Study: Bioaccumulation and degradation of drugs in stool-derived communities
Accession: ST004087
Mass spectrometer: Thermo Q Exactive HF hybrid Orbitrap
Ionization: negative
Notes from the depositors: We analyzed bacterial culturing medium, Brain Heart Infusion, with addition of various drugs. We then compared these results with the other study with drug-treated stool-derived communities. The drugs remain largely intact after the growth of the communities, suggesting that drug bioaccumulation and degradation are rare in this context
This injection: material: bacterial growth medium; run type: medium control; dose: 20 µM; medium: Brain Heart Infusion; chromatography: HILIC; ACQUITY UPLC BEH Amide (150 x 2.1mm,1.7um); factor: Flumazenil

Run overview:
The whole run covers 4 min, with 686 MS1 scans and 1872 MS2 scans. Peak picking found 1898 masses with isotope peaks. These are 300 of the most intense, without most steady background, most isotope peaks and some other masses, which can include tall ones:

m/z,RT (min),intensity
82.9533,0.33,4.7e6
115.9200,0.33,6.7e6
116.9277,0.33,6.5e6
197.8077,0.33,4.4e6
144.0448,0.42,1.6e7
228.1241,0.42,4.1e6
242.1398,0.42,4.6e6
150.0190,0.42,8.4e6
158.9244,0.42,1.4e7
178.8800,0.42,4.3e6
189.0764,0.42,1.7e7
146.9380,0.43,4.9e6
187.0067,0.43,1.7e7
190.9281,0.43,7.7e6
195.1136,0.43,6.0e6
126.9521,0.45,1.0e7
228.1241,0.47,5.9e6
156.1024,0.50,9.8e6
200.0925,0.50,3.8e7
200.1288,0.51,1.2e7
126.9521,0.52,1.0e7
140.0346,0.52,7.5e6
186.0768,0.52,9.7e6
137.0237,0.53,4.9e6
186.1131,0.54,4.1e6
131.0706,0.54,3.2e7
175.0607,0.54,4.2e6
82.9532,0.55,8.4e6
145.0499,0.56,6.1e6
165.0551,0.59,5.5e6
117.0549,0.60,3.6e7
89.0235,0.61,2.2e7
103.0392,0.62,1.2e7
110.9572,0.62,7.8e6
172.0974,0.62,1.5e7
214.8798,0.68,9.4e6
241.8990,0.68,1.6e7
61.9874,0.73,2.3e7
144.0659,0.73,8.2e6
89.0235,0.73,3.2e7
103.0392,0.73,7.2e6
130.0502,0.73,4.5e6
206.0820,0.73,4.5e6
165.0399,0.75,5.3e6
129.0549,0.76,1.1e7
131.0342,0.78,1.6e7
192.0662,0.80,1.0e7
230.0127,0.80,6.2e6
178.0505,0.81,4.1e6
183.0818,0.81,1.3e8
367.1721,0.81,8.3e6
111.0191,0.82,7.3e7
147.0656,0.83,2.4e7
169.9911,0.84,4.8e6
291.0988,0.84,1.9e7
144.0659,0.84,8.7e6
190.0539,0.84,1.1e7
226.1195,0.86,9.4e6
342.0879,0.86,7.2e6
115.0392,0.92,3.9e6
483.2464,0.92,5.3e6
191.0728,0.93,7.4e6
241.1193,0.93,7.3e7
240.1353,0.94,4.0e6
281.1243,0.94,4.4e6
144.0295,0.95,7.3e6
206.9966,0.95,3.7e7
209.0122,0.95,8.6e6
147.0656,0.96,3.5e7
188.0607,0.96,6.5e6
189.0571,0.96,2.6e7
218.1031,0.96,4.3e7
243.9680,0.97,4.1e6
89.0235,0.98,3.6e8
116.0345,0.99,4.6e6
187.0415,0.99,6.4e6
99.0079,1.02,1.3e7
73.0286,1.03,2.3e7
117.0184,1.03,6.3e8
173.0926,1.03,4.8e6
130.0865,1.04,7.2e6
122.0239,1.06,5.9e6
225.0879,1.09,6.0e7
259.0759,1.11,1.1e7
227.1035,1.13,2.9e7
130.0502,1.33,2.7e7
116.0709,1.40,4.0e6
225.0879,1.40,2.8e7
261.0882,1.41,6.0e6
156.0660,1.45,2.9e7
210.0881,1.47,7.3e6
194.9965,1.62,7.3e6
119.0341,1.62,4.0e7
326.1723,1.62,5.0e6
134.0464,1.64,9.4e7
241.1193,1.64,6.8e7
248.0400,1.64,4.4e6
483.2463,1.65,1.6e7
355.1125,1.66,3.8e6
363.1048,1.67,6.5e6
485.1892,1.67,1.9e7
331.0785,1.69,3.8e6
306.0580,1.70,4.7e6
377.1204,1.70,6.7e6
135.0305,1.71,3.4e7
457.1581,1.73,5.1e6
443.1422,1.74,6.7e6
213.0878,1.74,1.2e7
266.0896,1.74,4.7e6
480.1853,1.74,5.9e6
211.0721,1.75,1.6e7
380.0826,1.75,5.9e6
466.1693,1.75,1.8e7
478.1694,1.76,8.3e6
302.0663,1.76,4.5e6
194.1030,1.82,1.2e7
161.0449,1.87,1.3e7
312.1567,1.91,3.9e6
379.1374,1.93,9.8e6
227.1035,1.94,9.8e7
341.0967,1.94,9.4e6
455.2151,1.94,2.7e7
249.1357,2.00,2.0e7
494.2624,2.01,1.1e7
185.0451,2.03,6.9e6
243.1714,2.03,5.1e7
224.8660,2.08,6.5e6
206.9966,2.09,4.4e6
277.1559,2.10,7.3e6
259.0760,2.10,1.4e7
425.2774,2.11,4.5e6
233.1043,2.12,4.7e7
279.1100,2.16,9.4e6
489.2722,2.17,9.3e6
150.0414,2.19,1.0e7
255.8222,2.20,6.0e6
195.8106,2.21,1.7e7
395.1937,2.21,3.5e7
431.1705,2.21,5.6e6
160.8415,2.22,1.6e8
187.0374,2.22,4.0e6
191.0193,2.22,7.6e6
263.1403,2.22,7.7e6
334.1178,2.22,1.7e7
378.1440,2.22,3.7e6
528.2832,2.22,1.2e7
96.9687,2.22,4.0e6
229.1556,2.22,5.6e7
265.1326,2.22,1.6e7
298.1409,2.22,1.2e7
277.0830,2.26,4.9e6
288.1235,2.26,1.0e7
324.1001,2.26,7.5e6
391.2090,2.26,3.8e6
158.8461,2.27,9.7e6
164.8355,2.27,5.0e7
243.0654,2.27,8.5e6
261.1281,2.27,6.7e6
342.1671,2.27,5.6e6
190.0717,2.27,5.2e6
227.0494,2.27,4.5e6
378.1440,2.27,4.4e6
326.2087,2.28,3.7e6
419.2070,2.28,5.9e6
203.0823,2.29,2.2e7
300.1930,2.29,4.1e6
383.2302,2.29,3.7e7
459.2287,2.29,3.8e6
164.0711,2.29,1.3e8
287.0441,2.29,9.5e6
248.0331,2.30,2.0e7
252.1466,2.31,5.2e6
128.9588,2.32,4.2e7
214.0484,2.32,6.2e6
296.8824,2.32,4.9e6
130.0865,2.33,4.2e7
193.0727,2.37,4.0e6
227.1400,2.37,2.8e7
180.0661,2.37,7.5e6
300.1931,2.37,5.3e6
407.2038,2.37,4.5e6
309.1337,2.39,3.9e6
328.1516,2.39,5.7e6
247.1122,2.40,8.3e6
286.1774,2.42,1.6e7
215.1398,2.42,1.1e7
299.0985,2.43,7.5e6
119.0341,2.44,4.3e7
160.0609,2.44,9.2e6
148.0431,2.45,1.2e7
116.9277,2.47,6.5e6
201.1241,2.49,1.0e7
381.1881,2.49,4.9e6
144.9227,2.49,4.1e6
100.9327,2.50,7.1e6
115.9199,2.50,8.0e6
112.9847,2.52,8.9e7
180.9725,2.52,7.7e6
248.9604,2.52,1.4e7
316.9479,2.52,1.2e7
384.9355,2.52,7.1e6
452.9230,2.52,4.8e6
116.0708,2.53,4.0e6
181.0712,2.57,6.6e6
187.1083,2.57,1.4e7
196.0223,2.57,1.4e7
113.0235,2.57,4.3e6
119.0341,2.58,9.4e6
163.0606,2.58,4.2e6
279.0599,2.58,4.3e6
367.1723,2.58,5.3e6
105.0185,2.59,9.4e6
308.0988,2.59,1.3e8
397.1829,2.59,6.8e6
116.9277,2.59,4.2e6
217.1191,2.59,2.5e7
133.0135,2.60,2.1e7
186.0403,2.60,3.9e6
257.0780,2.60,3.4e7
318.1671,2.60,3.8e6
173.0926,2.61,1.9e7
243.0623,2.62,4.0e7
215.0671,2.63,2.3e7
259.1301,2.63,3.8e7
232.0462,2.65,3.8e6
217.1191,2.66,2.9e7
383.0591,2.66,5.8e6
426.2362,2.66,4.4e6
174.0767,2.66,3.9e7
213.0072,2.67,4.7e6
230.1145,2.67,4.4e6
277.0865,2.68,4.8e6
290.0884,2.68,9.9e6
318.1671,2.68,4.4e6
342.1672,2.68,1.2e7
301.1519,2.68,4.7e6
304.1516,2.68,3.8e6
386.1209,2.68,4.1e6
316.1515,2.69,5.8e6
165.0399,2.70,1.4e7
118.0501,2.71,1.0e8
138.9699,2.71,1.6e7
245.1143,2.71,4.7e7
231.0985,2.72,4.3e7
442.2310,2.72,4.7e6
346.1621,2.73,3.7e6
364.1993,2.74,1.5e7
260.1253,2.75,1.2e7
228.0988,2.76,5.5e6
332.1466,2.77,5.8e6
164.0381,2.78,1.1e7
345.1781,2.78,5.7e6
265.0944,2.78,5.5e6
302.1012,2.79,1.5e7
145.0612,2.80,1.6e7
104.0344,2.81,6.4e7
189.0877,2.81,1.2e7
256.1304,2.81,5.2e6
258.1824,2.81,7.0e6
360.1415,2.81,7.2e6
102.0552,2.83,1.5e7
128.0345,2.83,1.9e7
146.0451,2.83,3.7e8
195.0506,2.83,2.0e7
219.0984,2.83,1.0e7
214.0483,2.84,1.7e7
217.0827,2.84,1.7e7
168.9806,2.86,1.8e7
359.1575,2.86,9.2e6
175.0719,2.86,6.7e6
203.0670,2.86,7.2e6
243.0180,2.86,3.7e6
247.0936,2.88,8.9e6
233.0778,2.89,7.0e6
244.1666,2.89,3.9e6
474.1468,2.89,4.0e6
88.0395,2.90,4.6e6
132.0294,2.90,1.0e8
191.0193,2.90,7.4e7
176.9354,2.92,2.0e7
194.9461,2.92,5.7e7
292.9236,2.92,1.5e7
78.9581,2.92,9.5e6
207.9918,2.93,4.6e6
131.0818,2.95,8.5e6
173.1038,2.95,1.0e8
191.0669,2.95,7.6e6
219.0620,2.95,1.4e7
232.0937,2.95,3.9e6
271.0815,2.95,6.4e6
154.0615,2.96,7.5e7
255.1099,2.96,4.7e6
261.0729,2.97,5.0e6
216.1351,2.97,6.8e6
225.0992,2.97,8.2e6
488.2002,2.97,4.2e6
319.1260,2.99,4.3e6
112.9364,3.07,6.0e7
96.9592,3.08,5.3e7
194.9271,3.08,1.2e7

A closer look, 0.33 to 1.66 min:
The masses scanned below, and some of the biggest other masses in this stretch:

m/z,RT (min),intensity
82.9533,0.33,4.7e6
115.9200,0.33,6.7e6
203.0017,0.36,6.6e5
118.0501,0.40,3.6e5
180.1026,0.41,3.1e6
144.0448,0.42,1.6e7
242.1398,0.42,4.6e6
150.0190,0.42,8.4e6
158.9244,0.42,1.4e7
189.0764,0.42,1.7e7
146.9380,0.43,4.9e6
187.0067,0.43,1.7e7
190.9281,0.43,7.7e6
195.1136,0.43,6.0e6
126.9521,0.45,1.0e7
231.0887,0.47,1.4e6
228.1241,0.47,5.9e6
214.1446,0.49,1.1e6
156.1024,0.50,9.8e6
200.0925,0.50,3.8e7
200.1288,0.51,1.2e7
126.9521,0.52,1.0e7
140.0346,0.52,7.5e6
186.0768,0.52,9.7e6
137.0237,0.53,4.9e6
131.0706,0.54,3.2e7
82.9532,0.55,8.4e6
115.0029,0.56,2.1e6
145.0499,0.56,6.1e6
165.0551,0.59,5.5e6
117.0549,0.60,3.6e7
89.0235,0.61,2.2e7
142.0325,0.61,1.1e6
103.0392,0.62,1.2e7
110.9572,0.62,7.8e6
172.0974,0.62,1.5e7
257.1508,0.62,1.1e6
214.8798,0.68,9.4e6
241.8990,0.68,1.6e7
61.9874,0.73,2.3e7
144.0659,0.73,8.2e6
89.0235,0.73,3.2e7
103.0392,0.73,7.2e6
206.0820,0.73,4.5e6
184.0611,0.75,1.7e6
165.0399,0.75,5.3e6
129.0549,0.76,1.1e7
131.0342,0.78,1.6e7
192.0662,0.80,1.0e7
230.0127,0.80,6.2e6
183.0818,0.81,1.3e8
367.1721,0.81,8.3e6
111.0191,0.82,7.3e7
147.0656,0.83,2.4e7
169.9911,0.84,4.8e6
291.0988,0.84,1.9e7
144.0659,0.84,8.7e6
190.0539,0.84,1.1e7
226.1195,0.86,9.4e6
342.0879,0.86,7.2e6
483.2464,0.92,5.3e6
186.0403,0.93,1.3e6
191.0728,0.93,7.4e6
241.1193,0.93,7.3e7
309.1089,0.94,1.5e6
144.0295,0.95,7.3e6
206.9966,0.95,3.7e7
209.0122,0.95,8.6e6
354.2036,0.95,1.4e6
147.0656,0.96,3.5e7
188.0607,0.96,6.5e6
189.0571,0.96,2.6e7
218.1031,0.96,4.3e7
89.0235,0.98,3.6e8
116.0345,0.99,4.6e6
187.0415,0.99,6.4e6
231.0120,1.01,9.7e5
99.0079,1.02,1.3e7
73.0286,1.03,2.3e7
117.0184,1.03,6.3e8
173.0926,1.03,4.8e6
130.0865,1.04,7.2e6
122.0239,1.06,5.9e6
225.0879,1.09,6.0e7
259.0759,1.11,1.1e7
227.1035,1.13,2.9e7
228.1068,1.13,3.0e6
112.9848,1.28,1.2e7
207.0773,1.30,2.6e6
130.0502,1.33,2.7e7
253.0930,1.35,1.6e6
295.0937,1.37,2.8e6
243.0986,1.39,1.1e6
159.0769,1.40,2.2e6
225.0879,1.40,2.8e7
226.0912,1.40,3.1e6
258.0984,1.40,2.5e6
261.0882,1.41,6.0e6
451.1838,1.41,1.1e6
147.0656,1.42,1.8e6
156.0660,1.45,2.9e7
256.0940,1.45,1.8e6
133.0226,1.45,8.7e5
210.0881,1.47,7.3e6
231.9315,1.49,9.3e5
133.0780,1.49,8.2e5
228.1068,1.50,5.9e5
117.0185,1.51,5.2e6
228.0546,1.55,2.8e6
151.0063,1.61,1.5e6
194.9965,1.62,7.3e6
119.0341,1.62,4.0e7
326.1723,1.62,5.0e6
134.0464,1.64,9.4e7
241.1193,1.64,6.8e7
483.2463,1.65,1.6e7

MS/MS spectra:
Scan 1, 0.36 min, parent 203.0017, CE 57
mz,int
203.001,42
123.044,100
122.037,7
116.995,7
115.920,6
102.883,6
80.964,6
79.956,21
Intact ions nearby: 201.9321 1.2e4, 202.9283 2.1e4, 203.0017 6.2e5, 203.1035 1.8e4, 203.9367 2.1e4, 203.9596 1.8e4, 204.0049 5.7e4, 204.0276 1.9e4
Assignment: C7H7O5S-; most likely C7H8O5S as [M-H]-. No structure assigned. Estimated probability 0.99. Class: Organic sulfuric acids and derivatives.
Peak assignments: 80.964 HO3S-; 123.044 C7H7O2- loss of SO3; 203.001 precursor

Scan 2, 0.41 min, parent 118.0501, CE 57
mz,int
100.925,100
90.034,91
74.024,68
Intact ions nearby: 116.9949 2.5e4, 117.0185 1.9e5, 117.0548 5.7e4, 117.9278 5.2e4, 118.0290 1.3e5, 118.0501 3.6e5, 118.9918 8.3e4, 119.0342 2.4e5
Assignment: Tentative composition C4H8NO3-.

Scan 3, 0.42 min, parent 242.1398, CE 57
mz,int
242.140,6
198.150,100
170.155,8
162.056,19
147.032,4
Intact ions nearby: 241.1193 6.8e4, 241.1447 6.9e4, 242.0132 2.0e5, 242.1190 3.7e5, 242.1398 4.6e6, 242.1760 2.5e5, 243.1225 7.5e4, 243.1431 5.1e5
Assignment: C12H20NO4-; most likely C12H21NO4 as [M-H]-. No structure assigned. Estimated probability 0.96. Class: Carboxylic acids and derivatives.
Peak assignments: 162.056 C9H8NO2-; 170.155 C10H20NO- loss of C2O3; 198.150 C11H20NO2- loss of CO2; 242.140 precursor

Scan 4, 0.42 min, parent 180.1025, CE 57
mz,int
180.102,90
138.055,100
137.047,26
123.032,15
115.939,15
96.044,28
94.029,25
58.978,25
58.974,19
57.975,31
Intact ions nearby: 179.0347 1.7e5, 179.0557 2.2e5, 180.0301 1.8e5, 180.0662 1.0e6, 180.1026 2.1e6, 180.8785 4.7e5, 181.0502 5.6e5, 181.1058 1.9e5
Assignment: C10H14NO2-; most likely C10H15NO2 as [M-H]-. No structure assigned. Estimated probability 0.89.
Peak assignments: 94.029 C5H4NO- loss of C5H10O; 96.044 C5H6NO- loss of C5H8O; 138.055 C7H8NO2- loss of C3H6; 180.102 precursor

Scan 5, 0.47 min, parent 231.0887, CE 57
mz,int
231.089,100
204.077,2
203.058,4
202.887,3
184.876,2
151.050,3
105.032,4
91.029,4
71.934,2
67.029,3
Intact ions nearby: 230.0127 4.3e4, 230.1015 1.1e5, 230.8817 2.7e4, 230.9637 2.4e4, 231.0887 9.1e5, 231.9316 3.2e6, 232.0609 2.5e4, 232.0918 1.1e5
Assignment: Tentative composition C11H11N4O2-. Estimated probability 0.83.
Chance of each structure for C11H12N4O2 [M-H]-: O=C1NC(=Cc2c[nH]cn2)C(=O)N2CCCC12 (in silico), p=0.20; not listed, p=0.80
Peak assignments: 67.029 C3H3N2-; 91.029 C5H3N2-; 151.050 C7H7N2O2- loss of C4H4N2; 203.058 C9H7N4O2- loss of C2H4; 204.077 C10H10N3O2- loss of HCN; 231.089 precursor

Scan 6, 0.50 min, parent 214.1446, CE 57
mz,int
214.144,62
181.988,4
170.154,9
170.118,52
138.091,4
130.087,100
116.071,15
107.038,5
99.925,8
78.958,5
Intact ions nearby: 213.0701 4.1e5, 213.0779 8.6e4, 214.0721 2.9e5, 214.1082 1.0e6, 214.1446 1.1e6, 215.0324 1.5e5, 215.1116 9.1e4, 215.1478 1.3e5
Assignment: C11H20NO3-; most likely C11H21NO3 as [M-H]-. No structure assigned. Estimated probability 0.97. Class: Carboxylic acids and derivatives.
Peak assignments: 116.071 C5H10NO2- loss of C6H10O; 130.087 C6H12NO2- loss of C5H8O; 138.091 C8H12NO- loss of C3H8O2; 170.118 C9H16NO2- loss of C2H4O; 170.154 C10H20NO- loss of CO2; 214.144 precursor

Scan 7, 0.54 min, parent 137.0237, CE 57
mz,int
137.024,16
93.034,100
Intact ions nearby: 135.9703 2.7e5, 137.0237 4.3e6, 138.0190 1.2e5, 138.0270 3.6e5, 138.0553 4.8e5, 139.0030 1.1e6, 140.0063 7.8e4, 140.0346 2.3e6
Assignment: C7H5O3-; most likely C7H6O3 as [M-H]-. No structure assigned. Estimated probability 0.97.
Chance of each structure for C7H6O3 [M-H]-: Salicylic acid, O=C(O)c1ccccc1O, p=0.36; 4-Hydroxybenzoic acid, O=C(O)c1ccc(O)cc1, p=0.08; not listed, p=0.56
Peak assignments: 93.034 C6H5O- loss of CO2; 137.024 precursor

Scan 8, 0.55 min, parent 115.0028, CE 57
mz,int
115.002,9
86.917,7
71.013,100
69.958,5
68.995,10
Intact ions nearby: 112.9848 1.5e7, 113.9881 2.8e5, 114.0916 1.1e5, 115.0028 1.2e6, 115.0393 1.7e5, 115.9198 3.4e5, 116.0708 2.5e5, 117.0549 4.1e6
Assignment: Ion formula C4H3O4-; adduct and structure open. Estimated probability 1.00.
Peak assignments: 71.013 C3H3O2- loss of CO2; 115.002 precursor

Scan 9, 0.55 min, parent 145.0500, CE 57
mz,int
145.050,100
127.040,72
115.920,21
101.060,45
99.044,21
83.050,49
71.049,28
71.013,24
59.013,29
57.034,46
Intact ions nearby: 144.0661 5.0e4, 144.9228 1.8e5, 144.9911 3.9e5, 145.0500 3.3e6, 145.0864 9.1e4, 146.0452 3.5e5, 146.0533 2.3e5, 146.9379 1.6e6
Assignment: Ion formula C6H9O4-; adduct and structure open. Estimated probability 1.00.
Peak assignments: 57.034 C3H5O- loss of C3H4O3; 59.013 C2H3O2- loss of C4H6O2; 71.013 C3H3O2- loss of C3H6O2; 71.049 C4H7O- loss of C2H2O3; 83.050 C5H7O- loss of CH2O3; 99.044 C5H7O2- loss of CH2O2; 101.060 C5H9O2- loss of CO2; 127.040 C6H7O3- loss of H2O; 145.050 precursor

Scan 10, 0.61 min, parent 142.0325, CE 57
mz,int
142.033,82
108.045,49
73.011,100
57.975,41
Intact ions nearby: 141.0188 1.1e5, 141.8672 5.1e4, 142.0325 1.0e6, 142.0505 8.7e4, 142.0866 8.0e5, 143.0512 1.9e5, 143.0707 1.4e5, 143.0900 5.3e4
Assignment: Ion formula C6H8NOS-; adduct and structure open. Estimated probability 0.94.
Peak assignments: 57.975 CNS- loss of C5H8O; 73.011 C3H5S- loss of C3H3NO; 108.045 C6H6NO- loss of H2S; 142.033 precursor

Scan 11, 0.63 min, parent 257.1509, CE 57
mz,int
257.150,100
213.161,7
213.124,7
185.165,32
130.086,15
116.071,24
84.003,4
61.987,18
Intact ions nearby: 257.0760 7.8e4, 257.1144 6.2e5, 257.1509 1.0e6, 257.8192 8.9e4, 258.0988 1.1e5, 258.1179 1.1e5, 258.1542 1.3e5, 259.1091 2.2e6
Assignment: Ion formula C12H21N2O4-; adduct and structure open. Estimated probability 0.99. Class: Carboxylic acids and derivatives.
Peak assignments: 116.071 C5H10NO2-; 130.086 C6H12NO2-; 185.165 C10H21N2O- loss of C2O3; 213.124 C10H17N2O3- loss of C2H4O; 213.161 C11H21N2O2- loss of CO2; 257.150 precursor

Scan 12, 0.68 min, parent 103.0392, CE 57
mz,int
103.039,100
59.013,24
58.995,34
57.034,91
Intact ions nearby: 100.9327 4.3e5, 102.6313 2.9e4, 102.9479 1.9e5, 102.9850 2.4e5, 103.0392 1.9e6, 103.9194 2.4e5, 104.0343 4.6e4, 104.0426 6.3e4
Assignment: Ion formula C4H7O3-; adduct and structure open. Estimated probability 0.99.
Peak assignments: 57.034 C3H5O- loss of CH2O2; 59.013 C2H3O2- loss of C2H4O; 103.039 precursor

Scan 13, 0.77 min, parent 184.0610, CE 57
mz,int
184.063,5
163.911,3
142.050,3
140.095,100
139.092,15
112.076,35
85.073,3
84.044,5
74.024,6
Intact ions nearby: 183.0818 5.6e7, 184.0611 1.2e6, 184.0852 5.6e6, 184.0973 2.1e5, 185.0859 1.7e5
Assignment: Ion formula C8H10NO4-; adduct and structure open. The spectrum may be mixed.

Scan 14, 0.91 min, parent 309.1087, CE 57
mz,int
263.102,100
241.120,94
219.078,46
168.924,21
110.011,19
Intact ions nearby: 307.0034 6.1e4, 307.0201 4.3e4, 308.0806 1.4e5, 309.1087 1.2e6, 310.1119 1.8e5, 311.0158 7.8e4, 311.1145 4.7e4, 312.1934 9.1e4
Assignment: Ion formula C14H17N2O6-; adduct and structure open. Estimated probability 0.97.
Peak assignments: 219.078 C11H11N2O3- loss of C3H6O3; 263.102 C13H15N2O4- loss of CH2O2

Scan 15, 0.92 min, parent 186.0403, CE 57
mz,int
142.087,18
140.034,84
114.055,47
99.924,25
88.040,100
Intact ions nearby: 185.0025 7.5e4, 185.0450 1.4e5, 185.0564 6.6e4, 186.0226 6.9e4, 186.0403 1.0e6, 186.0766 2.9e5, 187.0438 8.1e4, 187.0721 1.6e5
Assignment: Tentative composition C7H8NO5-. Estimated probability 0.89.
Peak assignments: 88.040 C3H6NO2- loss of C4H2O3; 114.055 C5H8NO2- loss of C2O3; 140.034 C6H6NO3- loss of CH2O2

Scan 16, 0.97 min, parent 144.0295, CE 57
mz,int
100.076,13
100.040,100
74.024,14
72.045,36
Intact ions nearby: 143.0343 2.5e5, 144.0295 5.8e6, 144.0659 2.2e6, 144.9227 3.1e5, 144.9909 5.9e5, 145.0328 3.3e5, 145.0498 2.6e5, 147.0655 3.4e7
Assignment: C5H6NO4-; most likely C5H7NO4 as [M-H]-. No structure assigned. Estimated probability 0.98.
Chance of each structure for C5H7NO4 [M-H]-: 2-(2-oxopropanoylamino)acetic acid, CC(=O)C(=O)NCC(=O)O, p=0.22; not listed, p=0.78
Peak assignments: 72.045 C3H6NO- loss of C2O3; 74.024 C2H4NO2- loss of C3H2O2; 100.040 C4H6NO2- loss of CO2

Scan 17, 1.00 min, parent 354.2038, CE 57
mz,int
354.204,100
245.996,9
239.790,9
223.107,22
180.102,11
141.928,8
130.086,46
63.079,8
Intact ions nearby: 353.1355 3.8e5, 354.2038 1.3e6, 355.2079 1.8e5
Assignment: Ion formula C17H28N3O5-; adduct and structure open. Estimated probability 1.00.
Peak assignments: 130.086 C6H12NO2-; 180.102 C10H14NO2-; 223.107 C11H15N2O3-; 354.204 precursor

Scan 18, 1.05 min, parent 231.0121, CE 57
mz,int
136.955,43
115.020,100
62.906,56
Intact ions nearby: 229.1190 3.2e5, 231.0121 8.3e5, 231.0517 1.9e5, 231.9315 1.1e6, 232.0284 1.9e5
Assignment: [M+CF3COO]- of C4H6O4; best candidate, uncertain: Succinic acid, O=C(O)CCC(=O)O. Another ion of the same compound would help confirm this. Estimated probability 0.56.

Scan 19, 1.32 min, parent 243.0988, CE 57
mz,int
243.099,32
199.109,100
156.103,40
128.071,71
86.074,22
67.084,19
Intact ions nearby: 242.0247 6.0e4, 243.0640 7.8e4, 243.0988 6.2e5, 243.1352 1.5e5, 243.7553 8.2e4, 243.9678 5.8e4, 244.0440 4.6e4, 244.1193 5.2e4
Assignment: Tentative composition C10H15N2O5-. Estimated probability 0.74. Class: Carboxylic acids and derivatives.
Peak assignments: 128.071 C6H10NO2-; 156.103 C8H14NO2- loss of C2HNO3; 199.109 C9H15N2O3- loss of CO2; 243.099 precursor

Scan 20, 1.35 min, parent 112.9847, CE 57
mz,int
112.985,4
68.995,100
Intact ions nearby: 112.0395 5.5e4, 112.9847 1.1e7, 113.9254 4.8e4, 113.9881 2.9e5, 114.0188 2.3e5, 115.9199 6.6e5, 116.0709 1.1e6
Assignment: [M-H]- of C2HF3O2, probably Trifluoroacetic acid, O=C(O)C(F)(F)F. Estimated probability 0.77. Class: Carboxylic acids and derivatives. A better scan would help confirm this.
Chance of each structure for C2HF3O2 [M-H]-: Trifluoroacetic acid, O=C(O)C(F)(F)F, p=0.77; not listed, p=0.23
Peak assignments: 68.995 CF3- loss of CO2; 112.985 precursor

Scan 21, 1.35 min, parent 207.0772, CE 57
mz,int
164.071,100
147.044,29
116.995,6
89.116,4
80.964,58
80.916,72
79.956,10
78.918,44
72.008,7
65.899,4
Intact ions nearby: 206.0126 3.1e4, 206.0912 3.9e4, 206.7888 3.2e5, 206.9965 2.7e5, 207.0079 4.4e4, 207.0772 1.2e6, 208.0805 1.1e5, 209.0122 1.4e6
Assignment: [M-H]- of C10H12N2O3, probably N-carbamoylphenylalanine, NC(=O)NC(Cc1ccccc1)C(=O)O.

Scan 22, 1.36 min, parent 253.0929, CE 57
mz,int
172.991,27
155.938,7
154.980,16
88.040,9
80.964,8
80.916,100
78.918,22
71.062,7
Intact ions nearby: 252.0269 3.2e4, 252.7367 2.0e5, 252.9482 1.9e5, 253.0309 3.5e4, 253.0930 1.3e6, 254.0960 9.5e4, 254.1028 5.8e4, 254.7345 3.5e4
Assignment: No formula scored well. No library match.

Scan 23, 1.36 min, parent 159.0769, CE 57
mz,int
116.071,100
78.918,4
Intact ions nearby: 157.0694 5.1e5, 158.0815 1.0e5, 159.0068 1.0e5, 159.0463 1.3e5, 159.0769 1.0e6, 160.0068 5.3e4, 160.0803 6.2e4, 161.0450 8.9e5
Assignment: C6H11N2O3-; most likely C6H12N2O3 as [M-H]-. No structure assigned. Estimated probability 0.87.
Chance of each structure for C6H12N2O3 [M-H]-: N-carbamoyl-valine, CC(C)C(NC(N)=O)C(=O)O, p=0.16; 5-(carbamoylamino)pentanoic acid, NC(=O)NCCCCC(=O)O, p=0.03; 4-(carbamoylamino)-2-methylbutanoic acid, CC(CCNC(N)=O)C(=O)O, p=0.03; not listed, p=0.78
Peak assignments: 116.071 C5H10NO2- loss of HNCO

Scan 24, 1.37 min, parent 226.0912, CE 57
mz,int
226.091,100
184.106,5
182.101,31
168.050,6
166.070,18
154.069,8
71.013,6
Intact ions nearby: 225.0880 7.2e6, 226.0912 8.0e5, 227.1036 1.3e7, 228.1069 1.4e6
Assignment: Tentative composition C10H13N2O4-. The selected precursor is its M+1 isotope peak.

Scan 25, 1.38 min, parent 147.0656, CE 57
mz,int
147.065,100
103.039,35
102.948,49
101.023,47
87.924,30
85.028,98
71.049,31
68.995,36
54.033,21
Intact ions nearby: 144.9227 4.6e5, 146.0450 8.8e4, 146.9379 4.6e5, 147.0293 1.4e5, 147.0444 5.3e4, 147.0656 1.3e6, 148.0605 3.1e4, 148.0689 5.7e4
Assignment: Tentative composition C6H11O4-. Estimated probability 0.88.
Peak assignments: 71.049 C4H7O- loss of C2H4O3; 85.028 C4H5O2- loss of C2H6O2; 101.023 C4H5O3- loss of C2H6O; 103.039 C4H7O3- loss of C2H4O; 147.065 precursor

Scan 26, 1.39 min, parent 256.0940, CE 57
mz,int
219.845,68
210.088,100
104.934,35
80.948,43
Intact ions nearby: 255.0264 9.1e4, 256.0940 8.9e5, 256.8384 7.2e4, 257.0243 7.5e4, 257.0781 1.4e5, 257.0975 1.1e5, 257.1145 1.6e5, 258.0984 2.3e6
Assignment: Ion formula C10H14N3O5-; adduct and structure open. Another ion of the same compound would help confirm this. Much of the strong signal is not assigned to this ion.

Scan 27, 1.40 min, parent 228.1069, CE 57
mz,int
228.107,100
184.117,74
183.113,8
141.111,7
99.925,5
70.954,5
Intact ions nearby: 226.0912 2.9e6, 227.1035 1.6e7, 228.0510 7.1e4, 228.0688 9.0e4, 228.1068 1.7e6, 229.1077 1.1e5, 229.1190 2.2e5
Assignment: Ion formula C10H15N2O4-; adduct and structure open. The selected precursor is its M+1 isotope peak.

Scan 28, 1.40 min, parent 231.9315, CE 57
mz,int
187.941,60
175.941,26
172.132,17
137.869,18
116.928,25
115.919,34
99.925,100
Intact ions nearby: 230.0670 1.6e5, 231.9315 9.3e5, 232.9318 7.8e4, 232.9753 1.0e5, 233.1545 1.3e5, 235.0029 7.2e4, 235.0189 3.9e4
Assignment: Reads as inorganic or metal-containing ion. Estimated probability 0.80.

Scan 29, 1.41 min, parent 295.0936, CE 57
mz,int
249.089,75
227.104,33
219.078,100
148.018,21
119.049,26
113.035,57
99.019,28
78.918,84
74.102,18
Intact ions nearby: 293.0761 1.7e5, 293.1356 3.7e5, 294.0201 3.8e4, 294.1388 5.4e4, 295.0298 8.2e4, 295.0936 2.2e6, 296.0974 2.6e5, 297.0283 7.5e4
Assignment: Tentative composition C13H15N2O6-. Estimated probability 0.87.
Peak assignments: 99.019 C3H3N2O2-; 113.035 C4H5N2O2-; 119.049 C8H7O-; 219.078 C11H11N2O3- loss of C2H4O3; 249.089 C12H13N2O4- loss of CH2O2

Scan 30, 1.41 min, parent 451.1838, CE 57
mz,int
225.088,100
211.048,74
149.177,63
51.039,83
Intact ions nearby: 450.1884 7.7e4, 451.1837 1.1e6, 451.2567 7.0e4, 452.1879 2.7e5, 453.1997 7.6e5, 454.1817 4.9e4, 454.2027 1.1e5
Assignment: Ion formula C20H27N4O8-; adduct and structure open. Estimated probability 0.97. Class: Carboxylic acids and derivatives. Another ion of the same compound would help confirm this.
Peak assignments: 211.048 C12H7N2O2-; 225.088 C10H13N2O4-

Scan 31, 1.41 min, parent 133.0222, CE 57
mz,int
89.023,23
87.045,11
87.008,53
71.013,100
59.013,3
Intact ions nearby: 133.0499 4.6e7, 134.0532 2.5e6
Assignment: No formula scored well. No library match. The spectrum may be mixed.

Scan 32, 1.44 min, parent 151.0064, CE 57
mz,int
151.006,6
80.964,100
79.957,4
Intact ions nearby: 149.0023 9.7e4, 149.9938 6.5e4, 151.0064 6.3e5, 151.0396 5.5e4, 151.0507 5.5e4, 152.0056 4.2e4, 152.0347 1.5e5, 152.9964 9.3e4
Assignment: C4H7O4S-; most likely C4H8O4S as [M-H]-. No structure assigned. Estimated probability 0.88.
Chance of each structure for C4H8O4S [M-H]-: 3-oxobutane-1-sulfonic acid, CC(=O)CCS(=O)(=O)O, p=0.07; C=C(CO)CS(=O)(=O)O (in silico), p=0.03; not listed, p=0.90
Peak assignments: 80.964 HO3S- loss of C4H6O; 151.006 precursor

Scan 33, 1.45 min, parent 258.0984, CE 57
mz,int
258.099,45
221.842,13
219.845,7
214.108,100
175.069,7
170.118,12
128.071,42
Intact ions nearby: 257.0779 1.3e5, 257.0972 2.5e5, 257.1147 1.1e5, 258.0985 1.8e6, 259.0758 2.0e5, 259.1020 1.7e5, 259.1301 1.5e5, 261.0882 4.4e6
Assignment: Tentative composition C11H16NO6-. Estimated probability 0.52.
Chance of each structure for C11H17NO6 [M-H]-: 2-(oxane-2-carbonylamino)pentanedioic acid, O=C(O)CCC(NC(=O)C1CCCCO1)C(=O)O, p=0.05; O=C(O)CCC(C(=O)O)N1CCCCC1C(=O)O (in silico), p=0.04; 2-[(2-methyloxolane-2-carbonyl)amino]pentanedioic acid, CC1(C(=O)NC(CCC(=O)O)C(=O)O)CCCO1, p=0.04; not listed, p=0.87
Peak assignments: 128.071 C6H10NO2-; 170.118 C9H16NO2- loss of C2O4; 214.108 C10H16NO4- loss of CO2; 258.099 precursor

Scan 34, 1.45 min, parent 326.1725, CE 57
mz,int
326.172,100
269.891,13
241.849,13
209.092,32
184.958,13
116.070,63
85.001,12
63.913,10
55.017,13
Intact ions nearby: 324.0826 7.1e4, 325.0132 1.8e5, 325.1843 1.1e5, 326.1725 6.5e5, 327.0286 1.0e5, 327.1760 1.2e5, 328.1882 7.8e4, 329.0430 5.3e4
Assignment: C15H24N3O5-; most likely C15H25N3O5 as [M-H]-. No structure assigned. A better scan would help confirm this. Estimated probability 0.88.
Chance of each structure for C15H25N3O5 [M-H]-: CC(C)C(NC(=O)C(NC(=O)C1CCC(=O)N1)C(C)C)C(=O)O (in silico), p=0.17; not listed, p=0.83
Peak assignments: 116.070 C5H10NO2-; 209.092 C10H13N2O3-; 326.172 precursor

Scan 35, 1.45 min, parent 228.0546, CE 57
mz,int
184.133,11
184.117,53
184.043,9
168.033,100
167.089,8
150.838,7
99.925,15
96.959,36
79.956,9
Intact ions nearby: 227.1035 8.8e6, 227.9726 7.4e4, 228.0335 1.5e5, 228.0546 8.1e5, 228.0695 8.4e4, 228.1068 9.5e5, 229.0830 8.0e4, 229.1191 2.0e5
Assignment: C6H14NO6S-; most likely C4H11NO4S as [M+CH3COO]-. No structure assigned. Estimated probability 0.70. Class: Organic sulfuric acids and derivatives. The spectrum may be mixed.
Chance of each structure for C4H11NO4S [M+CH3COO]-: [2-(dimethylamino)ethoxy]sulfonic acid, CN(C)CCOS(=O)(=O)O, p=0.09; (2-amino-2-methylpropyl) hydrogen sulfate, CC(C)(N)COS(=O)(=O)O, p=0.04; 2-(ethylamino)ethyl hydrogen sulfate, CCNCCOS(=O)(=O)O, p=0.03; not listed, p=0.84
Peak assignments: 96.959 HO4S-; 168.033 C4H10NO4S- loss of C2H4O2

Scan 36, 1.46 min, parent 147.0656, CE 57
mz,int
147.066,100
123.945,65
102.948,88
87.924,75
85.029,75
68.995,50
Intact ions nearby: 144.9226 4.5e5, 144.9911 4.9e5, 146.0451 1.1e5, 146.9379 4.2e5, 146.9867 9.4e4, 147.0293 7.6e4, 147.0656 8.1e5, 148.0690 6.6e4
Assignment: Ion formula C6H11O4-; adduct and structure open. A better scan would help confirm this. Much of the strong signal is not assigned to this ion.

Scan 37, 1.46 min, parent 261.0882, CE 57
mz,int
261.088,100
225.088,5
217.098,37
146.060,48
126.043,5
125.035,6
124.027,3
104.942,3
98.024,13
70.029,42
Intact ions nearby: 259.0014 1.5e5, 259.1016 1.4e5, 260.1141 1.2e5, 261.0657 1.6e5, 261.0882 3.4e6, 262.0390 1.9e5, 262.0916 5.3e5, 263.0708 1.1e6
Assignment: [M-H]- of C13H14N2O4; a weak lead is O=C(O)CC1NC(=O)C(Cc2ccccc2)NC1=O or something close to it. Estimated probability 0.67. Class: Carboxylic acids and derivatives.
Peak assignments: 70.029 C3H4NO-; 98.024 C4H4NO2-; 125.035 C5H5N2O2-; 146.060 C9H8NO-; 217.098 C12H13N2O2- loss of CO2; 261.088 precursor

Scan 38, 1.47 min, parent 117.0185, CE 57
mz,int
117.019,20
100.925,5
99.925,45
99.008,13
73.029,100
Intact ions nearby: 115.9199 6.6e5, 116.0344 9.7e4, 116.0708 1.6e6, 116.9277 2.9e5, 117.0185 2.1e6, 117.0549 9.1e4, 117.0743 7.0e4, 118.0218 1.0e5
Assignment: [M-H]- of C4H6O4, probably Succinic acid, O=C(O)CCC(=O)O. Estimated probability 0.75.
Chance of each structure for C4H6O4 [M-H]-: Succinic acid, O=C(O)CCC(=O)O, p=0.75; not listed, p=0.25
Peak assignments: 73.029 C3H5O2- loss of CO2; 99.008 C4H3O3- loss of H2O; 117.019 precursor

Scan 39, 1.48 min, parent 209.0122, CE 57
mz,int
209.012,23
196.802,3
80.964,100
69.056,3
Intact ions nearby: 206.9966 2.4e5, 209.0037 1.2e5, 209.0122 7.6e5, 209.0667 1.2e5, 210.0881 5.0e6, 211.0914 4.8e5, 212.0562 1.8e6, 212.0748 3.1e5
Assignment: Tentative composition C6H9O6S-. Estimated probability 0.87.
Peak assignments: 80.964 HO3S-; 209.012 precursor

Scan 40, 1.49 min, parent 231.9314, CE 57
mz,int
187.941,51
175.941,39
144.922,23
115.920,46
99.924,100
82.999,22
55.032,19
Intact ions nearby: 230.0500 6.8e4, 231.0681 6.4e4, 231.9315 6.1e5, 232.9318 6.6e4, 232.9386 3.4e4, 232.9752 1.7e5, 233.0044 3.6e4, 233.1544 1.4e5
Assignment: Reads as inorganic or metal-containing ion. Estimated probability 0.80.

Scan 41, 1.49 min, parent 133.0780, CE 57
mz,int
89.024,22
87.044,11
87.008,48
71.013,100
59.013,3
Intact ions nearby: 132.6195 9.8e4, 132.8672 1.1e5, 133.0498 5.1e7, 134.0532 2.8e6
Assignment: No formula scored well. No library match. The spectrum may be mixed.

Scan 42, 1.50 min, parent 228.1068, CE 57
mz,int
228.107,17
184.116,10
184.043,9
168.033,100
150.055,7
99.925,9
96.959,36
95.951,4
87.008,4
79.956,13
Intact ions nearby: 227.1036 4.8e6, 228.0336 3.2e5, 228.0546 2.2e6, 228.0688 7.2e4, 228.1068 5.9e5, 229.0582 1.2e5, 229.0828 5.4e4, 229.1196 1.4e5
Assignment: Ion formula C10H15N2O4-; adduct and structure open. The selected precursor is its M+1 isotope peak. The spectrum may be mixed.

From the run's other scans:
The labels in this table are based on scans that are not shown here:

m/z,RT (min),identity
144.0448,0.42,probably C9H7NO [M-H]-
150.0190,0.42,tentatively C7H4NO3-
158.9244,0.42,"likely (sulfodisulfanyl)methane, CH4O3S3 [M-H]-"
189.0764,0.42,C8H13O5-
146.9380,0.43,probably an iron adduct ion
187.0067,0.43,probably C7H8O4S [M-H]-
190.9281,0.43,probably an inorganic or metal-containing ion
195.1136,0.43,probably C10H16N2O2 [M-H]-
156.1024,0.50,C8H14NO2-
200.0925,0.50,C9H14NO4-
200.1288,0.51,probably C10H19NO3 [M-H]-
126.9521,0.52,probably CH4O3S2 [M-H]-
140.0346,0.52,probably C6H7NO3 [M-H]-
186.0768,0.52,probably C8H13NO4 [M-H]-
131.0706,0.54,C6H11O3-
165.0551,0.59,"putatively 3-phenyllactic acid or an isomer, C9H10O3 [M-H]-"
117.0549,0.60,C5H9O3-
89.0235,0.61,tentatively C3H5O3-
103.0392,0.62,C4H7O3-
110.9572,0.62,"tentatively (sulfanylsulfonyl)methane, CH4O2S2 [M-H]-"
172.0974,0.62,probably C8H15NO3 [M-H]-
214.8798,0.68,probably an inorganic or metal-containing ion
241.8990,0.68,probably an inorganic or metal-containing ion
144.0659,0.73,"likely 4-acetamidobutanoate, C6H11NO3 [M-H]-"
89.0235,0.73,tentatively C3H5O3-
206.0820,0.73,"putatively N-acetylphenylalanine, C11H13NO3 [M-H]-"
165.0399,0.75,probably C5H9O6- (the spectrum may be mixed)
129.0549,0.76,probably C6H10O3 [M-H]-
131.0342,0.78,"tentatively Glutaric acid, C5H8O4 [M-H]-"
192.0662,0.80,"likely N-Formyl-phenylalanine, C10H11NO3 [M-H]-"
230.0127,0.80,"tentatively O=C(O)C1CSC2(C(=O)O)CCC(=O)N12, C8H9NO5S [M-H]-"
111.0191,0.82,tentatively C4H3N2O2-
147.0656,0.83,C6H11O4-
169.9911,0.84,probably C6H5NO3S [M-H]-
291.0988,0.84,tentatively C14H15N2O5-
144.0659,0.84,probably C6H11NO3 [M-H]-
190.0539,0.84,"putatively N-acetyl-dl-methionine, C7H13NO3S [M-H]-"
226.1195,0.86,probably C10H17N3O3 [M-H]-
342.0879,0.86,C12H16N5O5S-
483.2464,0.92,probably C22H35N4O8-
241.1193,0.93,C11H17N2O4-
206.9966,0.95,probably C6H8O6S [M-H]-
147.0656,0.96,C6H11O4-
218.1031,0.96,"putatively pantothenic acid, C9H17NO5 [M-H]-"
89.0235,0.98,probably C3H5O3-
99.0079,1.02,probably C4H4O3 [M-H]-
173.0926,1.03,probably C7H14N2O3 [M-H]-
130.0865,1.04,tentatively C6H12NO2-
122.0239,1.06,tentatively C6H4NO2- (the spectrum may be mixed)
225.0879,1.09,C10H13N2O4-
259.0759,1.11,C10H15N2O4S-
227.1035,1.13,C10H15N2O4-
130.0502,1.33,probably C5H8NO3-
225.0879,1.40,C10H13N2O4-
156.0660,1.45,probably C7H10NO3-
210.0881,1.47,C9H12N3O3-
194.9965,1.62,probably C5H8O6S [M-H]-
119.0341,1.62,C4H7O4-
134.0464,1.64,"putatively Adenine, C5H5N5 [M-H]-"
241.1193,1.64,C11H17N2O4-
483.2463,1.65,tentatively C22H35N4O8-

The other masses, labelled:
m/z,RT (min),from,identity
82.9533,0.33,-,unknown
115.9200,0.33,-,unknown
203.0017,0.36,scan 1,probably C7H8O5S [M-H]-
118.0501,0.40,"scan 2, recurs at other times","tentatively C4H8NO3- (perhaps background, or a peak's tail)"
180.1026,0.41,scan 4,probably C10H15NO2 [M-H]-
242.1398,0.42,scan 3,probably C12H21NO4 [M-H]-
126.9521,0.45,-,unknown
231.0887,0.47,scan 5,tentatively C11H11N4O2-
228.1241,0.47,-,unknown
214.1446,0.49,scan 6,probably C11H21NO3 [M-H]-
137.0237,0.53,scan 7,probably C7H6O3 [M-H]-
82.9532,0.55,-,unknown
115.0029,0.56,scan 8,C4H3O4-
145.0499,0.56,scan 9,C6H9O4-
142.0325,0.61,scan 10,C6H8NOS-
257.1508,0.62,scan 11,C12H21N2O4-
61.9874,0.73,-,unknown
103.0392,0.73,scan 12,C4H7O3-
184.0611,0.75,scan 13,probably C8H10NO4- (the spectrum may be mixed)
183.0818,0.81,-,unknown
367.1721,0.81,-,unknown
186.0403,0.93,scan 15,tentatively C7H8NO5-
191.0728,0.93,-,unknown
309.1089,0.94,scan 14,C14H17N2O6-
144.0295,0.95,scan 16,probably C5H7NO4 [M-H]-
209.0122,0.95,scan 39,tentatively C6H9O6S-
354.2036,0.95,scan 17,C17H28N3O5-
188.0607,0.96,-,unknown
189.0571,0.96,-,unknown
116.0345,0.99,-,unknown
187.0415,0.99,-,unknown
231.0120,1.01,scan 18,"tentatively Succinic acid, C4H6O4 [M+CF3COO]-"
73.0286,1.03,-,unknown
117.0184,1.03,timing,probably [M-H]- of the molecule that gives 231.0120 (tentatively Succinic acid)
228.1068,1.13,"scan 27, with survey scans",probably an isotope peak of 227.1035
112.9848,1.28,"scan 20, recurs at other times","likely Trifluoroacetic acid, C2HF3O2 [M-H]-, usually a lab contaminant (perhaps background, or a peak's tail)"
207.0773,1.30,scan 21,"likely N-carbamoylphenylalanine, C10H12N2O3 [M-H]-"
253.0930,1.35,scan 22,unknown
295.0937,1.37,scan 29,tentatively C13H15N2O6-
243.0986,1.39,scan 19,tentatively C10H15N2O5-
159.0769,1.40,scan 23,probably C6H12N2O3 [M-H]-
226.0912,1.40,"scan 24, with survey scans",probably an isotope peak of 225.0879
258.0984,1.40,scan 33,tentatively C11H16NO6-
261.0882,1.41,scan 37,"tentatively O=C(O)CC1NC(=O)C(Cc2ccccc2)NC1=O or an isomer, C13H14N2O4 [M-H]-"
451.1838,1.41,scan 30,probably C20H27N4O8-
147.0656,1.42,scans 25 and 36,tentatively C6H11O4-
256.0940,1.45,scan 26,probably C10H14N3O5- (the spectrum may be mixed)
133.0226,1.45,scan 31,unknown
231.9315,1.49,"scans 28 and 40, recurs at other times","probably an inorganic or metal-containing ion (perhaps background, or a peak's tail)"
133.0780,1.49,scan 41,unknown
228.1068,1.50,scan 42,perhaps an isotope peak of C10H15N2O4-
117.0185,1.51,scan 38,"likely Succinic acid, C4H6O4 [M-H]-"
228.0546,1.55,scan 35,probably C4H11NO4S [M+CH3COO]- (the spectrum may be mixed)
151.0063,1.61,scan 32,probably C4H8O4S [M-H]-
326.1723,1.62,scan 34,probably C15H25N3O5 [M-H]-

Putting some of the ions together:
- At 1.01 min, 2 masses probably come from one molecule, tentatively Succinic acid (C4H6O4): 231.0120 [M+CF3COO]- and 117.0184 [M-H]-.